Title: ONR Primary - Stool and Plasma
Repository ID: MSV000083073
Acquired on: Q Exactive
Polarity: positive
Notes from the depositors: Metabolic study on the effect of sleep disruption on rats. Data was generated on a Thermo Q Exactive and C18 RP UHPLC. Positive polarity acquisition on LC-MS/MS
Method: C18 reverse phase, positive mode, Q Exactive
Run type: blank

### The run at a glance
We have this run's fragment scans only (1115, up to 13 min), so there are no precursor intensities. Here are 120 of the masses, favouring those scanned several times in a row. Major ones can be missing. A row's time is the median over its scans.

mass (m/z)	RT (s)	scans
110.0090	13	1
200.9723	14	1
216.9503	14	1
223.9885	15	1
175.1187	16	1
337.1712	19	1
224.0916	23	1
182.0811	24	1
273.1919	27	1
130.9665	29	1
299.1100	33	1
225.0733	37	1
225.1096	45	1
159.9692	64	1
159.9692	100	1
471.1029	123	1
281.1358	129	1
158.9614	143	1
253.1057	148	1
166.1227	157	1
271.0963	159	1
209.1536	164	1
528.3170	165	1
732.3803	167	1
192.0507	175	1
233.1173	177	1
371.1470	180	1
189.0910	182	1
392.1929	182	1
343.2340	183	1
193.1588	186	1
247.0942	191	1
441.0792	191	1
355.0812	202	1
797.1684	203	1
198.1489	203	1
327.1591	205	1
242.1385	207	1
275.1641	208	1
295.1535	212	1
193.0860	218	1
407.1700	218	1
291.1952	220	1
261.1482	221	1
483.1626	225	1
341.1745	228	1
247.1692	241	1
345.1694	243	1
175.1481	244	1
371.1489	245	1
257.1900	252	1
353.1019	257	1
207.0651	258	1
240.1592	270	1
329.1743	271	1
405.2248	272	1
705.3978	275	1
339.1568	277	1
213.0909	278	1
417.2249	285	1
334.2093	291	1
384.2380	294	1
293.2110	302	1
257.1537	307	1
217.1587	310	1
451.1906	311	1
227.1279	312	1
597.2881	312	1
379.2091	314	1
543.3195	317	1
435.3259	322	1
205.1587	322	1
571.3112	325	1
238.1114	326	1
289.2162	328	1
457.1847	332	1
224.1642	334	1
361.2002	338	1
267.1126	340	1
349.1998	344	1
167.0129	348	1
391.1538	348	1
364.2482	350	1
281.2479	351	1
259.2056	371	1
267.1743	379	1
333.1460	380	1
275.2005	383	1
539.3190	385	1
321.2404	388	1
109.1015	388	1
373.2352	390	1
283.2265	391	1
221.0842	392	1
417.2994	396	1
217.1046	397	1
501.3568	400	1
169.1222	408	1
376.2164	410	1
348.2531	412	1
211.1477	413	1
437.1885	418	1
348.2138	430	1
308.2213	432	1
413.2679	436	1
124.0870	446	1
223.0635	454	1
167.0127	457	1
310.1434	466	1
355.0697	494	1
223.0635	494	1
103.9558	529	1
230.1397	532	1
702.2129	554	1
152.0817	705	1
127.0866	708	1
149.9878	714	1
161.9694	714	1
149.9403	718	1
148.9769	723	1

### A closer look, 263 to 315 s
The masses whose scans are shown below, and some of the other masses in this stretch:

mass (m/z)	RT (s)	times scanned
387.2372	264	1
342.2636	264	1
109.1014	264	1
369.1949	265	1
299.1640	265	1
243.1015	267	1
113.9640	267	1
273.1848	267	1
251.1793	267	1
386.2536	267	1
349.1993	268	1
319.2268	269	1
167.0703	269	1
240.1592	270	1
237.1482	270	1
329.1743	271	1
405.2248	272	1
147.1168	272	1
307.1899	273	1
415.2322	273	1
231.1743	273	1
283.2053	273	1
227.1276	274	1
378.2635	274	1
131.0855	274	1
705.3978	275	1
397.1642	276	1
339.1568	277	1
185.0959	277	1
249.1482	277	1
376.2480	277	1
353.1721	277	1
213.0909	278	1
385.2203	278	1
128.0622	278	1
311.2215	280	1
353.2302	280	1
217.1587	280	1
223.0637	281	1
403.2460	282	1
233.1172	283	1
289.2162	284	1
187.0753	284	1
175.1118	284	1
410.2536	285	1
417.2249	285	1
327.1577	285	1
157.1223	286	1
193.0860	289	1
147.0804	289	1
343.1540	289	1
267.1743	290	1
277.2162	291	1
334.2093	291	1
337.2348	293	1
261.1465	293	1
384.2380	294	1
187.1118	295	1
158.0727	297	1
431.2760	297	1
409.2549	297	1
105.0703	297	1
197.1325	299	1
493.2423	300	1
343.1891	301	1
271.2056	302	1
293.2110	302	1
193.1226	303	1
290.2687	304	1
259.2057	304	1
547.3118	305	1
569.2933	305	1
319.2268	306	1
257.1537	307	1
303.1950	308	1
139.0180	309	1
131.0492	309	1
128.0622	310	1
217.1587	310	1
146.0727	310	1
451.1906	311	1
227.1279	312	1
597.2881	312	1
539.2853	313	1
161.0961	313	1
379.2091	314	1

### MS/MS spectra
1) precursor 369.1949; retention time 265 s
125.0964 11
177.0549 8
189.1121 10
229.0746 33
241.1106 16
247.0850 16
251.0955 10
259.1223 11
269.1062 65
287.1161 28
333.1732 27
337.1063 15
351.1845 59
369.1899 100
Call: Mass differences fit H2O to 351.1845. Low-mass fragments fit 125.0964 C8H13O+.

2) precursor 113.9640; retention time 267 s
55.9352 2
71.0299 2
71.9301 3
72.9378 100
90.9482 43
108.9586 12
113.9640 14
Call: Reads as iron adduct ion (FeC2H4NO+). Confidence 0.97.

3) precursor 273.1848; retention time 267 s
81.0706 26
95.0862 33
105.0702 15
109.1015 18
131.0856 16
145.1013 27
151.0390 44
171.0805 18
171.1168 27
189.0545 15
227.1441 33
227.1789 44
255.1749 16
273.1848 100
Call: Composition C18H25O2+; not identified further. Confidence 1.00.
Peaks: 81.0706 = C6H9+ (loss of C12H16O2); 95.0862 = C7H11+ (loss of C11H14O2); 105.0702 = C8H9+ (loss of C10H16O2); 109.1015 = C8H13+ (loss of C10H12O2); 131.0856 = C10H11+ (loss of C8H14O2); 145.1013 = C11H13+ (loss of C7H12O2); 171.0805 = C12H11O+ (loss of C6H14O); 171.1168 = C13H15+ (loss of C5H10O2); 227.1441 = C16H19O+ (loss of C2H6O); 255.1749 = C18H23O+ (loss of H2O); 273.1848 = C18H25O2+ (precursor)

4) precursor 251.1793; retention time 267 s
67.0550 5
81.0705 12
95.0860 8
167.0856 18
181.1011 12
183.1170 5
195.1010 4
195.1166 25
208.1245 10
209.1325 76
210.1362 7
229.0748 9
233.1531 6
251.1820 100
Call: Mass differences fit C3H6 to 209.1325, C4H8 to 195.1166. Low-mass fragments fit 95.0860 C7H11+, 81.0705 C6H9+.

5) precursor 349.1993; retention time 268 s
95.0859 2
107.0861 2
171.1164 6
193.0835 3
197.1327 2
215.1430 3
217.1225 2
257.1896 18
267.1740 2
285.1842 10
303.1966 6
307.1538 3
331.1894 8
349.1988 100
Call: Mass differences fit H2O to 331.1894, C3H6 to 307.1538, CH2O2 + H2O to 285.1842. Low-mass fragments fit 107.0861 C8H11+, 95.0859 C7H11+.

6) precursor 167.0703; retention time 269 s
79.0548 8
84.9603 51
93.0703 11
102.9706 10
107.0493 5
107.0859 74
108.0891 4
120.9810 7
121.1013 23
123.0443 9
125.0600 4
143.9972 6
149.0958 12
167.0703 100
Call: Ion C9H11O3+, likely [M+H]+ of C9H10O3; structure open. Confidence 0.82.
Peaks: 79.0548 = C6H7+ (loss of C3H4O3); 93.0703 = C7H9+ (loss of C2H2O3); 107.0493 = C7H7O+ (loss of C2H4O2); 123.0443 = C7H7O2+ (loss of C2H4O); 125.0600 = C7H9O2+ (loss of C2H2O); 167.0703 = C9H11O3+ (precursor)

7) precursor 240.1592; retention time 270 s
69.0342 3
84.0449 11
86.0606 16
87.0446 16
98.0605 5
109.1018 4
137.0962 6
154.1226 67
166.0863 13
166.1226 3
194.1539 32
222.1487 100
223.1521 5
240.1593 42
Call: Composition C13H22NO3+; not identified further. Confidence 1.00.
Peaks: 84.0449 = C4H6NO+ (loss of C9H16O2); 86.0606 = C4H8NO+ (loss of C9H14O2); 87.0446 = C4H7O2+ (loss of C9H15NO); 98.0605 = C5H8NO+ (loss of C8H14O2); 109.1018 = C8H13+ (loss of C5H9NO3); 137.0962 = C9H13O+ (loss of C4H9NO2); 154.1226 = C9H16NO+ (loss of C4H6O2); 166.0863 = C9H12NO2+ (loss of C4H10O); 194.1539 = C12H20NO+ (loss of CH2O2); 222.1487 = C13H20NO2+ (loss of H2O); 240.1593 = C13H22NO3+ (precursor)

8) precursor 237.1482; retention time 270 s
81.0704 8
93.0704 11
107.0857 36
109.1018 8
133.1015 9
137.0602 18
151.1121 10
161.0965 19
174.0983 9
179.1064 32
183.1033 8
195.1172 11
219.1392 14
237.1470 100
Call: Mass differences fit H2O to 219.1392. Low-mass fragments fit 151.1121 C10H15O+, 137.0602 C8H9O2+, 133.1015 C10H13+, 109.1018 C8H13+, 107.0857 C8H11+, 93.0704 C7H9+, 81.0704 C6H9+.

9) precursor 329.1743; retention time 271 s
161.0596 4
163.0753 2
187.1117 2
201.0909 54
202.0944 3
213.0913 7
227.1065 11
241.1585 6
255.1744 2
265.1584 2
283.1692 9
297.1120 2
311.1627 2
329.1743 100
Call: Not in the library, but it fragments like 1,4a-dimethyl-9-oxo-7-propan-2-yl-3,4,10,10a-tetrahydro-2H-phenanthrene-1-carboxylic acid (CC(C)c1ccc2c(c1)C(=O)CC1C(C)(C(=O)O)CCCC21C) offset by +13.9793 = +O -H2. Likely C20H24O4, observed as [M+H]+. Reads as CH2 oxidized to a carbonyl. The scaffold is a hypothesis.
Peaks: 161.0596 = C10H9O2+ (loss of C10H16O2); 187.1117 = C13H15O+ (loss of C7H10O3); 201.0909 = C13H13O2+ (loss of C7H12O2); 213.0913 = C14H13O2+ (loss of C6H12O2); 227.1065 = C15H15O2+ (loss of C5H10O2); 241.1585 = C17H21O+ (loss of C3H4O3); 255.1744 = C18H23O+ (loss of C2H2O3); 265.1584 = C19H21O+ (loss of CH2O2 + H2O); 283.1692 = C19H23O2+ (loss of CH2O2); 329.1743 = C20H25O4+ (precursor)

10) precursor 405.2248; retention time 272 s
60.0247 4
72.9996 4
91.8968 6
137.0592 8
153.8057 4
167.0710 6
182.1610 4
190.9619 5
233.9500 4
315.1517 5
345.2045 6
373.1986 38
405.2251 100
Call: Mass differences fit CH4O to 373.1986, C2H4O2 to 345.2045. Low-mass fragments fit 167.0710 C9H11O3+.

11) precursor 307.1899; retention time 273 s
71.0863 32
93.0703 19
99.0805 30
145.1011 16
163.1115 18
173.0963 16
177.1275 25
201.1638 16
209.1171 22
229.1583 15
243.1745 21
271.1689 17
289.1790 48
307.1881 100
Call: Mass differences fit H2O to 289.1790, 2 H2O to 271.1689, CH2O2 + H2O to 243.1745. Low-mass fragments fit 145.1011 C11H13+, 99.0805 C6H11O+, 93.0703 C7H9+.

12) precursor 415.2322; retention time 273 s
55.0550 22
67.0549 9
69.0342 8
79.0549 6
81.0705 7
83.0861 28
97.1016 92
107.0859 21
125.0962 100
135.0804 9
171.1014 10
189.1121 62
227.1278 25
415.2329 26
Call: Composition C21H35O8+; not identified further. Confidence 0.94.
Peaks: 55.0550 = C4H7+; 67.0549 = C5H7+; 69.0342 = C4H5O+; 79.0549 = C6H7+; 81.0705 = C6H9+; 83.0861 = C6H11+; 97.1016 = C7H13+; 107.0859 = C8H11+; 125.0962 = C8H13O+; 135.0804 = C9H11O+; 171.1014 = C9H15O3+; 189.1121 = C9H17O4+; 227.1278 = C12H19O4+ (loss of C9H16O4); 415.2329 = C21H35O8+ (precursor)

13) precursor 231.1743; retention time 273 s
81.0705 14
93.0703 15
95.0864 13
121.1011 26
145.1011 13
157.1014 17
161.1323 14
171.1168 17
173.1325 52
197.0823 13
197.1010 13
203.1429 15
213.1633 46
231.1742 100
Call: Composition C16H23O+; not identified further. Confidence 1.00.
Peaks: 81.0705 = C6H9+ (loss of C10H14O); 93.0703 = C7H9+ (loss of C9H14O); 95.0864 = C7H11+ (loss of C9H12O); 121.1011 = C9H13+ (loss of C7H10O); 145.1011 = C11H13+ (loss of C5H10O); 157.1014 = C12H13+ (loss of C4H10O); 161.1323 = C12H17+ (loss of C4H6O); 171.1168 = C13H15+ (loss of C3H8O); 173.1325 = C13H17+ (loss of C3H6O); 203.1429 = C14H19O+ (loss of C2H4); 213.1633 = C16H21+ (loss of H2O); 231.1742 = C16H23O+ (precursor)

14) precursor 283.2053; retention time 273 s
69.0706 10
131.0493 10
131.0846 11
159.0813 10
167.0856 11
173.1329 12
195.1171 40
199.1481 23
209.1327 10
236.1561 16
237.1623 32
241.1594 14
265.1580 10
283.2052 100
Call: Best ion formula, uncertain: C20H27O+. Confidence 0.84.
Structure candidates for C20H26O [M+H]+, most likely first: 3,4-didehydroretinal, CC(C=CC=C(C)C=CC1=C(C)C=CCC1(C)C)=CC=O: 0.25; other: 0.75
Peaks: 69.0706 = C5H9+; 131.0493 = C9H7O+ (loss of C11H20); 159.0813 = C11H11O+ (loss of C9H16); 167.0856 = C13H11+ (loss of C7H16O); 173.1329 = C13H17+ (loss of C7H10O); 195.1171 = C15H15+ (loss of C5H12O); 199.1481 = C15H19+ (loss of C5H8O); 209.1327 = C16H17+ (loss of C4H10O); 236.1561 = C18H20+•; 241.1594 = C17H21O+ (loss of C3H6); 283.2052 = C20H27O+ (precursor)

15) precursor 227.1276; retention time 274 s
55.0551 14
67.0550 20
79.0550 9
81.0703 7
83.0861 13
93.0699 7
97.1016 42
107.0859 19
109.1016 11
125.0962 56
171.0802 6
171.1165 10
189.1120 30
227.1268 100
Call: Mass differences fit C6H10O4 to 81.0703. Tentative formulas, best first: C12H19O4+ 0.66. Top candidate: [M+H]+ of C12H18O4. Assuming C12H19O4+: fragments: 189.1120 C9H17O4+, 125.0962 C8H13O+, 109.1016 C8H13+, 107.0859 C8H11+, 97.1016 C7H13+, 93.0699 C7H9+, 83.0861 C6H11+, 81.0703 C6H9+, 79.0550 C6H7+, 67.0550 C5H7+, 55.0551 C4H7+.

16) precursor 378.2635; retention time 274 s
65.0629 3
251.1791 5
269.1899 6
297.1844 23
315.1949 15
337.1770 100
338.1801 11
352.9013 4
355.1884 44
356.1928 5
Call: Ion C22H36NO4+, likely [M+NH4]+ of C22H32O4; structure open. Much of the strong signal is not assigned to this ion.

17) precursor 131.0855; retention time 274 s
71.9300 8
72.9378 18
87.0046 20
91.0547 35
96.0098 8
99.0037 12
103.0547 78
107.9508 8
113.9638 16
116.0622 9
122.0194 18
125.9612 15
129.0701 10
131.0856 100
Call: Best ion formula, uncertain: C10H11+. Confidence 0.64.
Peaks: 91.0547 = C7H7+ (loss of C3H4); 103.0547 = C8H7+ (loss of C2H4); 116.0622 = C9H8+•; 131.0856 = C10H11+ (precursor)

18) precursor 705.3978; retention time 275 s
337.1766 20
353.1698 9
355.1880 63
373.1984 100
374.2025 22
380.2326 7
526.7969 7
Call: Formula only (level 4): C44H50F2N4O2, [M+H]+.
Peaks: 337.1766 = C23H23F2+; 353.1698 = C26H22F+; 355.1880 = C23H25F2O+; 373.1984 = C23H27F2O2+

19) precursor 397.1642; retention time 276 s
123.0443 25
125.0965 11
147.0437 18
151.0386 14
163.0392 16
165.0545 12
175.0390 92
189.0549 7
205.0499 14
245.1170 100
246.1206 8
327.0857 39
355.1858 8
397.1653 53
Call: Best ion formula, uncertain: C23H25O6+. Confidence 0.68.
Peaks: 123.0443 = C7H7O2+; 125.0965 = C8H13O+; 147.0437 = C9H7O2+; 151.0386 = C8H7O3+; 163.0392 = C9H7O3+; 165.0545 = C9H9O3+; 175.0390 = C10H7O3+; 189.0549 = C11H9O3+; 205.0499 = C11H9O4+ (loss of C12H16O2); 245.1170 = C15H17O3+ (loss of C8H8O3); 397.1653 = C23H25O6+ (precursor)

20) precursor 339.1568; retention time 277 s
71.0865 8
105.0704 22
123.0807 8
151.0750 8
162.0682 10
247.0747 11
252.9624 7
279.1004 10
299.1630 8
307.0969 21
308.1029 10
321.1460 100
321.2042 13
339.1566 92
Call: Best ion formula, uncertain: C19H24NaO4+. Confidence 0.55.
Peaks: 71.0865 = C5H11+; 105.0704 = C8H9+; 123.0807 = C8H11O+; 151.0750 = C9H11O2+ (loss of C10H13NaO2); 279.1004 = C16H16NaO3+ (loss of C3H8O); 321.1460 = C19H22NaO3+ (loss of H2O); 339.1566 = C19H24NaO4+ (precursor)

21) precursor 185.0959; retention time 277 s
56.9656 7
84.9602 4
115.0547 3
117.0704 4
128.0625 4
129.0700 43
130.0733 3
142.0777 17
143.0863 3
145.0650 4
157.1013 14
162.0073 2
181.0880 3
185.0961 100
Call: Composition C13H13O+; not identified further. Confidence 1.00.
Peaks: 115.0547 = C9H7+ (loss of C4H6O); 117.0704 = C9H9+ (loss of C4H4O); 129.0700 = C10H9+ (loss of C3H4O); 142.0777 = C11H10+•; 143.0863 = C11H11+ (loss of C2H2O); 145.0650 = C10H9O+ (loss of C3H4); 157.1013 = C12H13+ (loss of CO); 185.0961 = C13H13O+ (precursor)

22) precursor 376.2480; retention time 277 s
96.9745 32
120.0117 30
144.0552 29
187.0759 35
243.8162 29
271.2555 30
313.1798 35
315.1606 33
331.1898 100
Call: Best ion formula, uncertain: C22H34NO4+.

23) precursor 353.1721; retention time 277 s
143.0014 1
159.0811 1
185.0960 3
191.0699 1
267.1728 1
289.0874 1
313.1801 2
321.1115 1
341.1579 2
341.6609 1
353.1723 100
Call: Best ion formula, uncertain: C20H26NaO4+. Confidence 0.58.
Peaks: 159.0811 = C11H11O+ (loss of C9H15NaO3); 185.0960 = C13H13O+ (loss of C7H13NaO3); 191.0699 = C11H11O3+ (loss of C9H15NaO); 267.1728 = C17H24NaO+ (loss of C3H2O3); 313.1801 = C20H25O3+ (loss of HNaO); 353.1723 = C20H26NaO4+ (precursor)

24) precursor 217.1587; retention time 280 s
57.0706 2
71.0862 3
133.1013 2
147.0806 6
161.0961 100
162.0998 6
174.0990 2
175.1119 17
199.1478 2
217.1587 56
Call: Composition C15H21O+; not identified further. Confidence 1.00.
Peaks: 147.0806 = C10H11O+ (loss of C5H10); 161.0961 = C11H13O+ (loss of C4H8); 175.1119 = C12H15O+ (loss of C3H6); 217.1587 = C15H21O+ (precursor)

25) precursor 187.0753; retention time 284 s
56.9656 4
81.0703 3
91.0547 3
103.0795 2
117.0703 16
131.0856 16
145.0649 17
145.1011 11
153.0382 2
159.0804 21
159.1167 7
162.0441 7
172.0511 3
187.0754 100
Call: Composition C12H11O2+; not identified further. Confidence 1.00.
Peaks: 91.0547 = C7H7+ (loss of C5H4O2); 117.0703 = C9H9+ (loss of C3H2O2); 131.0856 = C10H11+ (loss of C2O2); 145.0649 = C10H9O+ (loss of C2H2O); 159.0804 = C11H11O+ (loss of CO); 187.0754 = C12H11O2+ (precursor)

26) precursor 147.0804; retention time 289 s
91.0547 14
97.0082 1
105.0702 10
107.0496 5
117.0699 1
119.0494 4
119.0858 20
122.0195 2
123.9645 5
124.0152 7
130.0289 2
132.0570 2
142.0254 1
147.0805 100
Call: Composition C10H11O+; not identified further. Confidence 1.00.
Peaks: 91.0547 = C7H7+ (loss of C3H4O); 105.0702 = C8H9+ (loss of C2H2O); 107.0496 = C7H7O+ (loss of C3H4); 117.0699 = C9H9+ (loss of CH2O); 119.0494 = C8H7O+ (loss of C2H4); 119.0858 = C9H11+ (loss of CO); 132.0570 = C9H8O+•; 147.0805 = C10H11O+ (precursor)

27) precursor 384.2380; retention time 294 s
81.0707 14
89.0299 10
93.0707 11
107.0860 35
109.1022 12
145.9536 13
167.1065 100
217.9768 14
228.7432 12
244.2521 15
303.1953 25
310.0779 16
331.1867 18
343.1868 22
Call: Composition C20H34NO6+; not identified further. Confidence 0.96.
Peaks: 81.0707 = C6H9+; 93.0707 = C7H9+; 107.0860 = C8H11+; 109.1022 = C8H13+; 167.1065 = C10H15O2+; 303.1953 = C19H27O3+

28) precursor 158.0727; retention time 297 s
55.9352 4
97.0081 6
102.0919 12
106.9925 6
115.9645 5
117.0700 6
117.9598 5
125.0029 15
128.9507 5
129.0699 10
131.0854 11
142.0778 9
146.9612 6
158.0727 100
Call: Low-mass fragments fit 129.0699 C10H9+, 117.0700 C9H9+.

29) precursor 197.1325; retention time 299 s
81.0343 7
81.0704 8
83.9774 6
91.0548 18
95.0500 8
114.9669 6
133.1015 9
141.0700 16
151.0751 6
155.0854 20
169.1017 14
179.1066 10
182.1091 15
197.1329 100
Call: Composition C15H17+; not identified further. Confidence 0.94.
Peaks: 81.0704 = C6H9+ (loss of C9H8); 91.0548 = C7H7+ (loss of C8H10); 133.1015 = C10H13+ (loss of C5H4); 141.0700 = C11H9+ (loss of C4H8); 155.0854 = C12H11+ (loss of C3H6); 169.1017 = C13H13+ (loss of C2H4); 182.1091 = C14H14+•; 197.1329 = C15H17+ (precursor)

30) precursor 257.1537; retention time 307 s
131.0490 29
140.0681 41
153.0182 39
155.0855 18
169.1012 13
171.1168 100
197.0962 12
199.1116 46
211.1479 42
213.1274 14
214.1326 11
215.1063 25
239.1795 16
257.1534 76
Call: Composition C17H21O2+; not identified further. Confidence 1.00.
Peaks: 131.0490 = C9H7O+ (loss of C8H14O); 155.0855 = C12H11+ (loss of C5H10O2); 169.1012 = C13H13+ (loss of C4H8O2); 171.1168 = C13H15+ (loss of C4H6O2); 197.0962 = C14H13O+ (loss of C3H8O); 199.1116 = C14H15O+ (loss of C3H6O); 211.1479 = C16H19+ (loss of CH2O2); 213.1274 = C15H17O+ (loss of C2H4O); 215.1063 = C14H15O2+ (loss of C3H6); 257.1534 = C17H21O2+ (precursor)

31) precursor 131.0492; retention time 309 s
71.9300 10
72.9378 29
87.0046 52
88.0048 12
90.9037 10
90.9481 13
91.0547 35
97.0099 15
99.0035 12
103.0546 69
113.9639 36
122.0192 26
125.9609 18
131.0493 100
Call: Composition C9H7O+; not identified further.

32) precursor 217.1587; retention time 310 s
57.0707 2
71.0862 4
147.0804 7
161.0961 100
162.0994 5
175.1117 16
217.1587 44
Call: Composition C15H21O+; not identified further. Confidence 1.00.
Peaks: 147.0804 = C10H11O+ (loss of C5H10); 161.0961 = C11H13O+ (loss of C4H8); 175.1117 = C12H15O+ (loss of C3H6); 217.1587 = C15H21O+ (precursor)

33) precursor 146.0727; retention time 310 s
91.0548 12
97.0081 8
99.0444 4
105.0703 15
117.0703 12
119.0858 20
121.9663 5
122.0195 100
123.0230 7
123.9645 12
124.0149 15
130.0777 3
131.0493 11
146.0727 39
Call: Low-mass fragments fit 117.0703 C9H9+, 105.0703 C8H9+, 91.0548 C7H7+.

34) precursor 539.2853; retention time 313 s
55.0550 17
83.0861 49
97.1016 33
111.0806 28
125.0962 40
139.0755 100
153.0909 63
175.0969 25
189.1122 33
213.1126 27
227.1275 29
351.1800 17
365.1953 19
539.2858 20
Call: Composition C28H43O10+; not identified further. Confidence 0.93.
Peaks: 55.0550 = C4H7+; 83.0861 = C6H11+; 97.1016 = C7H13+; 111.0806 = C7H11O+; 125.0962 = C8H13O+; 139.0755 = C8H11O2+; 153.0909 = C9H13O2+; 175.0969 = C8H15O4+; 189.1122 = C9H17O4+; 213.1126 = C11H17O4+; 227.1275 = C12H19O4+; 351.1800 = C19H27O6+ (loss of C9H16O4); 539.2858 = C28H43O10+ (precursor)

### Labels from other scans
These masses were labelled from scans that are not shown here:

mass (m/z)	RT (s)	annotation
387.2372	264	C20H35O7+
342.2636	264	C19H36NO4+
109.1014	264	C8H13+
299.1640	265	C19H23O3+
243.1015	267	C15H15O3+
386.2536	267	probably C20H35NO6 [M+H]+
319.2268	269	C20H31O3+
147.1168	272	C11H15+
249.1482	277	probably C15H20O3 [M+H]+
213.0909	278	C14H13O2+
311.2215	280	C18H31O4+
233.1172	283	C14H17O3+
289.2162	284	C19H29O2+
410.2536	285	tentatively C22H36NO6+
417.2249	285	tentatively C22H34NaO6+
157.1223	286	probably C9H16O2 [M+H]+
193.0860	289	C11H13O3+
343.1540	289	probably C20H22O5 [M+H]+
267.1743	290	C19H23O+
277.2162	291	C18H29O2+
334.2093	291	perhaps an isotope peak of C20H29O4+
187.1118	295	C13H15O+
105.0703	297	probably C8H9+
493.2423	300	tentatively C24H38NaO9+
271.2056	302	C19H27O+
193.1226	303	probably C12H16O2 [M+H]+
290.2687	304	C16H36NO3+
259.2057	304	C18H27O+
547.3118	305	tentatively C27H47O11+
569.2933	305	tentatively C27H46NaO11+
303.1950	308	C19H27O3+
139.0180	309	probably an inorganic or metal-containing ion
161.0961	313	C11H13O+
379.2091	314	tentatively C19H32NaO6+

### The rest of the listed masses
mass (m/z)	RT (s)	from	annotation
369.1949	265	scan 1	no label
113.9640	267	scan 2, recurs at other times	probably an iron adduct ion (perhaps background, or a peak's tail)
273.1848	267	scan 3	C18H25O2+
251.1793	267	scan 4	no label
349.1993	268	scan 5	no label
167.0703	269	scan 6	probably C9H10O3 [M+H]+
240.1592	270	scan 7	C13H22NO3+
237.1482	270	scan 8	no label
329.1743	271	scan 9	probably C20H24O4 [M+H]+
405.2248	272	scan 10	no label
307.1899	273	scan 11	no label
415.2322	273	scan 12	C21H35O8+
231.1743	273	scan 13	C16H23O+
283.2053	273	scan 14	tentatively C20H27O+
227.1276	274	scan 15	no label
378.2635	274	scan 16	probably C22H32O4 [M+NH4]+ (the spectrum may be mixed)
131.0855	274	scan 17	tentatively C10H11+
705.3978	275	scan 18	probably C44H50F2N4O2 [M+H]+
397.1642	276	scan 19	tentatively C23H25O6+
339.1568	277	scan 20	tentatively C19H24NaO4+
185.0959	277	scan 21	C13H13O+
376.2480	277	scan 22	tentatively C22H34NO4+
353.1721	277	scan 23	tentatively C20H26NaO4+
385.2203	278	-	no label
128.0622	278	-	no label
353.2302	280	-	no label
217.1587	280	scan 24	C15H21O+
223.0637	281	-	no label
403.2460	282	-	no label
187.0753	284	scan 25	C12H11O2+
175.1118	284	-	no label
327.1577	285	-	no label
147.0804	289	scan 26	C10H11O+
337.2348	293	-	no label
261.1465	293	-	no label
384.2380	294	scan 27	C20H34NO6+
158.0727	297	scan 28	no label
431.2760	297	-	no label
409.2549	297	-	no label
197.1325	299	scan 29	C15H17+
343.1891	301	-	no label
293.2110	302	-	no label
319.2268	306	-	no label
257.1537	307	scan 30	C17H21O2+
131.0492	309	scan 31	probably C9H7O+
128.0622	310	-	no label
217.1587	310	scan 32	C15H21O+
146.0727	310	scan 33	no label
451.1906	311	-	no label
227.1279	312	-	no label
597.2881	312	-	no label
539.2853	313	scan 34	C28H43O10+